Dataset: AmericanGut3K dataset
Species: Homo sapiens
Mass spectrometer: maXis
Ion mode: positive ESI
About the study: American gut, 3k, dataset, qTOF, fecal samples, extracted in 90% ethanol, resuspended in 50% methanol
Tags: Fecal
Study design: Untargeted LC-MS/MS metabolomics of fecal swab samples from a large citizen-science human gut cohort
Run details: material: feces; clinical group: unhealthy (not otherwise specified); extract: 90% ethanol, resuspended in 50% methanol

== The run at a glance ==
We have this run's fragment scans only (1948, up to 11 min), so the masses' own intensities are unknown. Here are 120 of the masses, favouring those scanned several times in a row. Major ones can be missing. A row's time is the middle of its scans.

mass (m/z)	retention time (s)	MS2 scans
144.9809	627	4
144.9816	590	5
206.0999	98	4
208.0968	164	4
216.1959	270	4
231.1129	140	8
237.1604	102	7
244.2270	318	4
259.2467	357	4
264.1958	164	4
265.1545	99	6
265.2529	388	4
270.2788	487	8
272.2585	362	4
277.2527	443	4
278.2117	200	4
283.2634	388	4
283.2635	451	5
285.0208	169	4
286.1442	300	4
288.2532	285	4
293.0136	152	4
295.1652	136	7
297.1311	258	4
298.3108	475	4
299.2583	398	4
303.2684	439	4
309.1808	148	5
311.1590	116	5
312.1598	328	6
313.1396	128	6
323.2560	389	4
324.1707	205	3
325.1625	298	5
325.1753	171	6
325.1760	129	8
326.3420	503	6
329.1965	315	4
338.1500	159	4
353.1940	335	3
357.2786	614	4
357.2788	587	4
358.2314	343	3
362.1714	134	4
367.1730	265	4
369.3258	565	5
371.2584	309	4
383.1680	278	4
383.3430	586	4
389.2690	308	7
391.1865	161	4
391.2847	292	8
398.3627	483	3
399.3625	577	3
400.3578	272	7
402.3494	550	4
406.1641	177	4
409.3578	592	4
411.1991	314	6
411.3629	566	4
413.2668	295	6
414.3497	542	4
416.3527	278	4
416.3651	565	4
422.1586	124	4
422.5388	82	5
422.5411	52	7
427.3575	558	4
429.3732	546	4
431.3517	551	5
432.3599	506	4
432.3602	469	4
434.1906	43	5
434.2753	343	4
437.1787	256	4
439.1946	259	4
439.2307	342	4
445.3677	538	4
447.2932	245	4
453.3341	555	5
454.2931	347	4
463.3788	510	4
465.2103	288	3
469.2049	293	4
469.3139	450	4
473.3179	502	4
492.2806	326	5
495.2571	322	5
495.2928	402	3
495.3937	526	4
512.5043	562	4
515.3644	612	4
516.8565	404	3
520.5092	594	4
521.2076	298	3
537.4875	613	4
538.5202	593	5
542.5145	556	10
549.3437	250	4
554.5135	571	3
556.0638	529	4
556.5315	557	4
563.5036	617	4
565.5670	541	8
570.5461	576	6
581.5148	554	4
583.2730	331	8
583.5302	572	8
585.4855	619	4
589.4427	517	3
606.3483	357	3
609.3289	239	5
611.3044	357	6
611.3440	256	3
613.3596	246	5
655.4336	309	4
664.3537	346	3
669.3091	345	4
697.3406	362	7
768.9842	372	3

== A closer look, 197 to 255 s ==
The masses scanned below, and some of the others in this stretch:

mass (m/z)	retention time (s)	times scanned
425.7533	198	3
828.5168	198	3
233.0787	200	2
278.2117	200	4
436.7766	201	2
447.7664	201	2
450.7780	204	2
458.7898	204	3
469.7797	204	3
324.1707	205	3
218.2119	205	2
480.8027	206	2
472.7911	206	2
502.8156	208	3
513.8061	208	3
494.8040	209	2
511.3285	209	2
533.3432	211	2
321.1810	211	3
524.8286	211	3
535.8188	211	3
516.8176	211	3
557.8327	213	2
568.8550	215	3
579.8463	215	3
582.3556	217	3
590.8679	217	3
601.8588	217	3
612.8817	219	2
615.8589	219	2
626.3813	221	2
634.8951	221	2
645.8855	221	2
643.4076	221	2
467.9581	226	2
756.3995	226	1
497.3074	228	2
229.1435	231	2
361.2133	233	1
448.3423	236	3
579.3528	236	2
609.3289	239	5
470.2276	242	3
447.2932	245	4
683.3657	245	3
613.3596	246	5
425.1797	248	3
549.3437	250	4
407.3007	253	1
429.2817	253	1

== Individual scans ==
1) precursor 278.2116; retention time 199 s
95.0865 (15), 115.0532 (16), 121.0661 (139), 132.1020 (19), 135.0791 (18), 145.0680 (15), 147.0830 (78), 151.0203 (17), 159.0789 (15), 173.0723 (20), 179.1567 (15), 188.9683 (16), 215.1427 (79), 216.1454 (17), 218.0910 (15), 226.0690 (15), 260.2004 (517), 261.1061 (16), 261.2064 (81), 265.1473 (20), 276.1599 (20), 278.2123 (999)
[M+H]+ of C17H27NO2; best candidate, uncertain: Venlafaxine, COc1ccc(C(CN(C)C)C2(O)CCCCC2)cc1. A better scan would help confirm this.
Possible structures for C17H27NO2 [M+H]+ (probability):
  0.54 Venlafaxine, COc1ccc(C(CN(C)C)C2(O)CCCCC2)cc1
  0.06 COc1cccc(C2(O)CCCCC2CCN(C)C)c1
  0.40 not listed

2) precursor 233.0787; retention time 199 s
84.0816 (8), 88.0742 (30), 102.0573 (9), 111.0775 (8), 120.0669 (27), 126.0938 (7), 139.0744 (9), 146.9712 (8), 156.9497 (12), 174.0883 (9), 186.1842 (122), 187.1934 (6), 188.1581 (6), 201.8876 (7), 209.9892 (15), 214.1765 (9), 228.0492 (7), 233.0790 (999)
Tentative composition C11H14NaO4+. A better scan would help confirm this.

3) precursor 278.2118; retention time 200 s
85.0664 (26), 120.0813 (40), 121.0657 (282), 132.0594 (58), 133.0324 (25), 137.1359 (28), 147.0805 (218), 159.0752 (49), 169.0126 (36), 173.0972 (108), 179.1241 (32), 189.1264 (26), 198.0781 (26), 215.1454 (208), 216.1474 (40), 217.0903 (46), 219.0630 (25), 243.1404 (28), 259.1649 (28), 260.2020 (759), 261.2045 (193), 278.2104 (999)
[M+H]+ of C17H27NO2; best candidate, uncertain: Venlafaxine, COc1ccc(C(CN(C)C)C2(O)CCCCC2)cc1. A better scan would help confirm this.
Possible structures for C17H27NO2 [M+H]+ (probability):
  0.54 Venlafaxine, COc1ccc(C(CN(C)C)C2(O)CCCCC2)cc1
  0.06 COc1cccc(C2(O)CCCCC2CCN(C)C)c1
  0.40 not listed

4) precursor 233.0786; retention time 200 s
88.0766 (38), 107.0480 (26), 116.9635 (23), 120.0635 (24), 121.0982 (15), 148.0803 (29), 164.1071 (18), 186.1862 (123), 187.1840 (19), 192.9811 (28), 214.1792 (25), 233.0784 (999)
Tentative composition C11H14NaO4+. A better scan would help confirm this.

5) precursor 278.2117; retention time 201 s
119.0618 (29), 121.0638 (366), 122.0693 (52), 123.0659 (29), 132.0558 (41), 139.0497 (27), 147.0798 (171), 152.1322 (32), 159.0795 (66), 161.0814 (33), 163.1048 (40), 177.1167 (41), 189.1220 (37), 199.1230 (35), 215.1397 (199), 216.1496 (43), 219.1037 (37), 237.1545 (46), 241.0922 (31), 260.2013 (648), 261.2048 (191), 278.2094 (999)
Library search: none. No formula scored well. Neutral losses: H2O to 260.2013.

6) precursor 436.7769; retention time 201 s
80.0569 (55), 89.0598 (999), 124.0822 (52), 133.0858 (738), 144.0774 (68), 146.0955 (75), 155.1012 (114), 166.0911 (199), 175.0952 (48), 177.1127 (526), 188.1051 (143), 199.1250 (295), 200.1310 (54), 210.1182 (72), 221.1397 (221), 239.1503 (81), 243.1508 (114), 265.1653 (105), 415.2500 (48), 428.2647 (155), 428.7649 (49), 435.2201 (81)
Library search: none. No formula scored well. Low-mass fragments fit 133.0858 C6H13O3+, 89.0598 C4H9O2+. Possible markers: 133.0858 (polyethylene glycol unit), 89.0598 (polyethylene glycol unit).

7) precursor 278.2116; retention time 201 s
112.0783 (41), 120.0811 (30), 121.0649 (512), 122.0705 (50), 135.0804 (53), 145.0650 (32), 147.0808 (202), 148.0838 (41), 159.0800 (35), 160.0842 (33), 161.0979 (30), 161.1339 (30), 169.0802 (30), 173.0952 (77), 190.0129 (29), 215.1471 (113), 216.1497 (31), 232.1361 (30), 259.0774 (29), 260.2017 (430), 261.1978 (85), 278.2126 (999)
[M+H]+ of C17H27NO2; best candidate, uncertain: Venlafaxine, COc1ccc(C(CN(C)C)C2(O)CCCCC2)cc1. A better scan would help confirm this.
Possible structures for C17H27NO2 [M+H]+ (probability):
  0.54 Venlafaxine, COc1ccc(C(CN(C)C)C2(O)CCCCC2)cc1
  0.06 COc1cccc(C2(O)CCCCC2CCN(C)C)c1
  0.40 not listed

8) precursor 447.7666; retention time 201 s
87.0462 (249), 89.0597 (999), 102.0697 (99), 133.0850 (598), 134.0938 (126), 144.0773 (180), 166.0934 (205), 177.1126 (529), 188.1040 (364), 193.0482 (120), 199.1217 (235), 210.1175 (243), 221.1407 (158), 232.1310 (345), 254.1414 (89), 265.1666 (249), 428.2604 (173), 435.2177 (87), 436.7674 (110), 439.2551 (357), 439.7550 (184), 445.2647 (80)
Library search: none. No formula scored well. Low-mass fragments fit 144.0773 C5H10N3O2+, 89.0597 C4H9O2+. Possible markers: 89.0597 (polyethylene glycol unit).

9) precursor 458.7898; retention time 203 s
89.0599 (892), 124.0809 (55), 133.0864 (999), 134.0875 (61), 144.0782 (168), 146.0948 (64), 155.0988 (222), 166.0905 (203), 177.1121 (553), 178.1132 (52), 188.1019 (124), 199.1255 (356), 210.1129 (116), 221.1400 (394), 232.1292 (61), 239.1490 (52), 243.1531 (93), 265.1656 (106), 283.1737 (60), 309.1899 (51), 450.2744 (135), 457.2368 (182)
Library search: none. No formula scored well. Low-mass fragments fit 133.0864 C6H13O3+, 89.0599 C4H9O2+. Possible markers: 133.0864 (polyethylene glycol unit), 89.0599 (polyethylene glycol unit).

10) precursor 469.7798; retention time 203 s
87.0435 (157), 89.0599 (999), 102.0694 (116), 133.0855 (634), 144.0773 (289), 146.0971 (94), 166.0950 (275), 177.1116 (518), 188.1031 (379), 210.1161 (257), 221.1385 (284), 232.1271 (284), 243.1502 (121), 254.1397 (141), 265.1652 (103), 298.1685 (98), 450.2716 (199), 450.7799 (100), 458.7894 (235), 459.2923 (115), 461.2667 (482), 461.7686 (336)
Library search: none. No formula scored well. Low-mass fragments fit 146.0971 C10H12N+, 144.0773 C5H10N3O2+, 89.0599 C4H9O2+. Possible markers: 89.0599 (polyethylene glycol unit).

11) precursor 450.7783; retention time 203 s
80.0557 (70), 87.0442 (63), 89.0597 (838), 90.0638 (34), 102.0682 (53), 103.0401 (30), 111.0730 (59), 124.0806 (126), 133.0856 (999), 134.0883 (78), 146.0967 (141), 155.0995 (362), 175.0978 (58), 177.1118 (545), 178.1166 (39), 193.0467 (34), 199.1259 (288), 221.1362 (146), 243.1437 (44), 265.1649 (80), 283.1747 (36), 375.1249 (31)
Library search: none. No formula scored well. Low-mass fragments fit 146.0967 C10H12N+, 133.0856 C6H13O3+, 89.0597 C4H9O2+, 87.0442 C4H7O2+. Possible markers: 133.0856 (polyethylene glycol unit), 89.0597 (polyethylene glycol unit).

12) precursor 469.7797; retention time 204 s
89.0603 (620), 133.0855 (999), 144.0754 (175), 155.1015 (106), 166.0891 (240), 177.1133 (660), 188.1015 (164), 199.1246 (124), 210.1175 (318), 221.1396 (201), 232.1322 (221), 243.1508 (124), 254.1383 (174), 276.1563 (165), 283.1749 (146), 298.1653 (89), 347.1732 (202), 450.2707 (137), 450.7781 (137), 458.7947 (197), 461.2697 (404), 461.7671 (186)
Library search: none. No formula scored well. Low-mass fragments fit 89.0603 C4H9O2+. Possible markers: 89.0603 (polyethylene glycol unit).

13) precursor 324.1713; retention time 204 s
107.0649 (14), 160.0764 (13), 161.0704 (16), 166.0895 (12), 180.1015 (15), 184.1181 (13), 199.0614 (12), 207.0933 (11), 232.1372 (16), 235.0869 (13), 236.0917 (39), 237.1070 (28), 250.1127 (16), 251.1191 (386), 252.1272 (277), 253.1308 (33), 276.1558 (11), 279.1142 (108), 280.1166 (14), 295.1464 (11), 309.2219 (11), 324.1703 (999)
Tentatively COc1ccc(-c2nc3ccc(C)cn3c2CC(=O)N(C)C)cc1 or a related isomer (C19H21N3O2, [M+H]+).

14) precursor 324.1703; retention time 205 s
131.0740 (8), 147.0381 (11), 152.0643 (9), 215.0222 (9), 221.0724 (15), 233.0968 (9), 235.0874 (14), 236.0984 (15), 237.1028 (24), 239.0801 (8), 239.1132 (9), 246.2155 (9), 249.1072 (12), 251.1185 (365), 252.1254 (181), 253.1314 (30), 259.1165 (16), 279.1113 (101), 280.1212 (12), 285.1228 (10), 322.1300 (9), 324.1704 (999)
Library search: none. Candidate ion formulas, none certain: C19H22N3O2+, score 0.66. If right, neutral C19H21N3O2, [M+H]+.

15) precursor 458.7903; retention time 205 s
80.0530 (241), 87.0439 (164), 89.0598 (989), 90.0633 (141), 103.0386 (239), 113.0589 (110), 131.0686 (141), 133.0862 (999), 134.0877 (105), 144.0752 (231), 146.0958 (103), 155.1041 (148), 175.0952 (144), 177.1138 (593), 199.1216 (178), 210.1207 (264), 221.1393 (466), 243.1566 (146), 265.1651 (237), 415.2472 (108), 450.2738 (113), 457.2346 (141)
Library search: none. No formula scored well. Low-mass fragments fit 133.0862 C6H13O3+, 103.0386 C4H7O3+, 89.0598 C4H9O2+, 87.0439 C4H7O2+. Possible markers: 133.0862 (polyethylene glycol unit), 89.0598 (polyethylene glycol unit).

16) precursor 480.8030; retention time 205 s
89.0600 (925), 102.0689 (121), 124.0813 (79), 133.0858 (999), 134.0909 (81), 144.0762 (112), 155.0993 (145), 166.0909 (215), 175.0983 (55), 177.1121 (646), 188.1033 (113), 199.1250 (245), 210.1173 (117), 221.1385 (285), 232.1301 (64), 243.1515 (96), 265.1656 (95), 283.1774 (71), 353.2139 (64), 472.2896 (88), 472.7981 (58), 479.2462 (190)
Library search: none. No formula scored well. Low-mass fragments fit 133.0858 C6H13O3+, 89.0600 C4H9O2+. Possible markers: 133.0858 (polyethylene glycol unit), 89.0600 (polyethylene glycol unit).

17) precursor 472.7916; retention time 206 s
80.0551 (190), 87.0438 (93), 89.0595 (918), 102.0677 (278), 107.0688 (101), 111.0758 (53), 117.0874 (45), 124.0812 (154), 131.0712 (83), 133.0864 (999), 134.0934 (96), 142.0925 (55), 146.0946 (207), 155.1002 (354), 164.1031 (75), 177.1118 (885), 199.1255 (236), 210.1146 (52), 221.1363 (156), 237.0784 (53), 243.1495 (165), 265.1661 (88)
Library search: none. No formula scored well. Low-mass fragments fit 133.0864 C6H13O3+, 89.0595 C4H9O2+, 87.0438 C4H7O2+. Possible markers: 133.0864 (polyethylene glycol unit), 89.0595 (polyethylene glycol unit).

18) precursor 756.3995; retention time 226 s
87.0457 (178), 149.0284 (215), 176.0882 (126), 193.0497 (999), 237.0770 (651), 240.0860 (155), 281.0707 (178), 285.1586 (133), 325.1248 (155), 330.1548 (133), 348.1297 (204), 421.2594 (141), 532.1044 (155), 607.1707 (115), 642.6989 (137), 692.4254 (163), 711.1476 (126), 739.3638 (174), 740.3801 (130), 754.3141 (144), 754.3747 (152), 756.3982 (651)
Tentative composition C34H62NO17+. A better scan would help confirm this.

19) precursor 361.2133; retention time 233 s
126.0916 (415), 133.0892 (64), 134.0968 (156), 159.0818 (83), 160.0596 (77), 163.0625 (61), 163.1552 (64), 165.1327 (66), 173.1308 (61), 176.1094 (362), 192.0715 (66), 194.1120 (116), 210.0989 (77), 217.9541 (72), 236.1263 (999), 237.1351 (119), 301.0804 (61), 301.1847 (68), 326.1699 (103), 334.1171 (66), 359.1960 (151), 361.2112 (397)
Tentative composition C20H29N2O4+. A better scan would help confirm this.

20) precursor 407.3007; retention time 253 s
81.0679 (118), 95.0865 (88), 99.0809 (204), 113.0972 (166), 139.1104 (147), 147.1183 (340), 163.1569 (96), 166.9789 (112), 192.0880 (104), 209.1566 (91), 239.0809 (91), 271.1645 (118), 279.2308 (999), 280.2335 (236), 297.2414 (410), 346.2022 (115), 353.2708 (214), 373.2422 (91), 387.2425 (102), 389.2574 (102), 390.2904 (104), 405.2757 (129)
Tentative composition C21H43O7+.

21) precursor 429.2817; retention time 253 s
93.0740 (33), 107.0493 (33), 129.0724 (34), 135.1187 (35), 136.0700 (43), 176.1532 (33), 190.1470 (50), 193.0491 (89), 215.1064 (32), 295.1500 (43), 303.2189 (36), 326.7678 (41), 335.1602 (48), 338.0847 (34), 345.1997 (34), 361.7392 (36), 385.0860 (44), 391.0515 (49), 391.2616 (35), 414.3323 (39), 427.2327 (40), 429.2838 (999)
Tentative composition C21H42NaO7+. This ion alone may not settle the call.

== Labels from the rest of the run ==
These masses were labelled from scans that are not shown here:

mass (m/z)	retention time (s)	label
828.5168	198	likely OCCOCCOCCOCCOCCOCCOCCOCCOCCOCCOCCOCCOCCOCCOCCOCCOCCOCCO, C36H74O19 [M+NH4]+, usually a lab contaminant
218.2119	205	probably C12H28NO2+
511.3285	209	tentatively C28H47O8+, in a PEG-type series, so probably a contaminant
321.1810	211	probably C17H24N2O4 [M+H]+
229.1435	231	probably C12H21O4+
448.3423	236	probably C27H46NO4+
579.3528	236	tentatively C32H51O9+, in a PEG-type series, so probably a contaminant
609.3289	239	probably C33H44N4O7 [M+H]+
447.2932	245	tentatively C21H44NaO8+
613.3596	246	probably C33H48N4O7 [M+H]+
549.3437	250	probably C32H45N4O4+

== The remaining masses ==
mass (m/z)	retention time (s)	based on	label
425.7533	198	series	likely an ethoxylated polymer, in a series 44.026 Da apart in neutral mass
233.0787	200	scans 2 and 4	tentatively C11H14NaO4+
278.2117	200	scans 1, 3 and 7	tentatively Venlafaxine, C17H27NO2 [M+H]+
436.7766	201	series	likely an ethoxylated polymer, in a series 44.026 Da apart in neutral mass
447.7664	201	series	likely an ethoxylated polymer, in a series 44.026 Da apart in neutral mass
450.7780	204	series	likely an ethoxylated polymer, in a series 44.026 Da apart in neutral mass
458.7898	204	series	likely an ethoxylated polymer, in a series 44.026 Da apart in neutral mass
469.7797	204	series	likely an ethoxylated polymer, in a series 44.026 Da apart in neutral mass
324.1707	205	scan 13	tentatively COc1ccc(-c2nc3ccc(C)cn3c2CC(=O)N(C)C)cc1 or an isomer, C19H21N3O2 [M+H]+
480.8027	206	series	likely an ethoxylated polymer, in a series 44.026 Da apart in neutral mass
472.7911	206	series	likely an ethoxylated polymer, in a series 44.026 Da apart in neutral mass
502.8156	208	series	likely an ethoxylated polymer, in a series 44.026 Da apart in neutral mass
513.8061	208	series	likely an ethoxylated polymer, in a series 44.026 Da apart in neutral mass
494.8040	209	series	likely an ethoxylated polymer, in a series 44.026 Da apart in neutral mass
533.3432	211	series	likely an ethoxylated polymer, in a series 44.026 Da apart in neutral mass
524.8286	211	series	likely an ethoxylated polymer, in a series 44.026 Da apart in neutral mass
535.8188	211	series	likely an ethoxylated polymer, in a series 44.026 Da apart in neutral mass
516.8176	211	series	likely an ethoxylated polymer, in a series 44.026 Da apart in neutral mass
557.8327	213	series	likely an ethoxylated polymer, in a series 44.026 Da apart in neutral mass
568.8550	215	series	likely an ethoxylated polymer, in a series 44.026 Da apart in neutral mass
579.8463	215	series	likely an ethoxylated polymer, in a series 44.026 Da apart in neutral mass
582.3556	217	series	likely an ethoxylated polymer, in a series 44.026 Da apart in neutral mass
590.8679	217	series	likely an ethoxylated polymer, in a series 44.026 Da apart in neutral mass
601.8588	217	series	likely an ethoxylated polymer, in a series 44.026 Da apart in neutral mass
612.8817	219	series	likely an ethoxylated polymer, in a series 44.026 Da apart in neutral mass
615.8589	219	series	likely an ethoxylated polymer, in a series 44.026 Da apart in neutral mass
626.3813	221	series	likely an ethoxylated polymer, in a series 44.026 Da apart in neutral mass
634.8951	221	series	likely an ethoxylated polymer, in a series 44.026 Da apart in neutral mass
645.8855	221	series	likely an ethoxylated polymer, in a series 44.026 Da apart in neutral mass
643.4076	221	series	likely an ethoxylated polymer, in a series 44.026 Da apart in neutral mass
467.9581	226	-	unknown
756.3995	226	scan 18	tentatively C34H62NO17+
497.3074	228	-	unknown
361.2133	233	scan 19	tentatively C20H29N2O4+
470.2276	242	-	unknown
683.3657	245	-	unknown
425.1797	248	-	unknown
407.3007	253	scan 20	tentatively C21H43O7+
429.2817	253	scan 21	tentatively C21H42NaO7+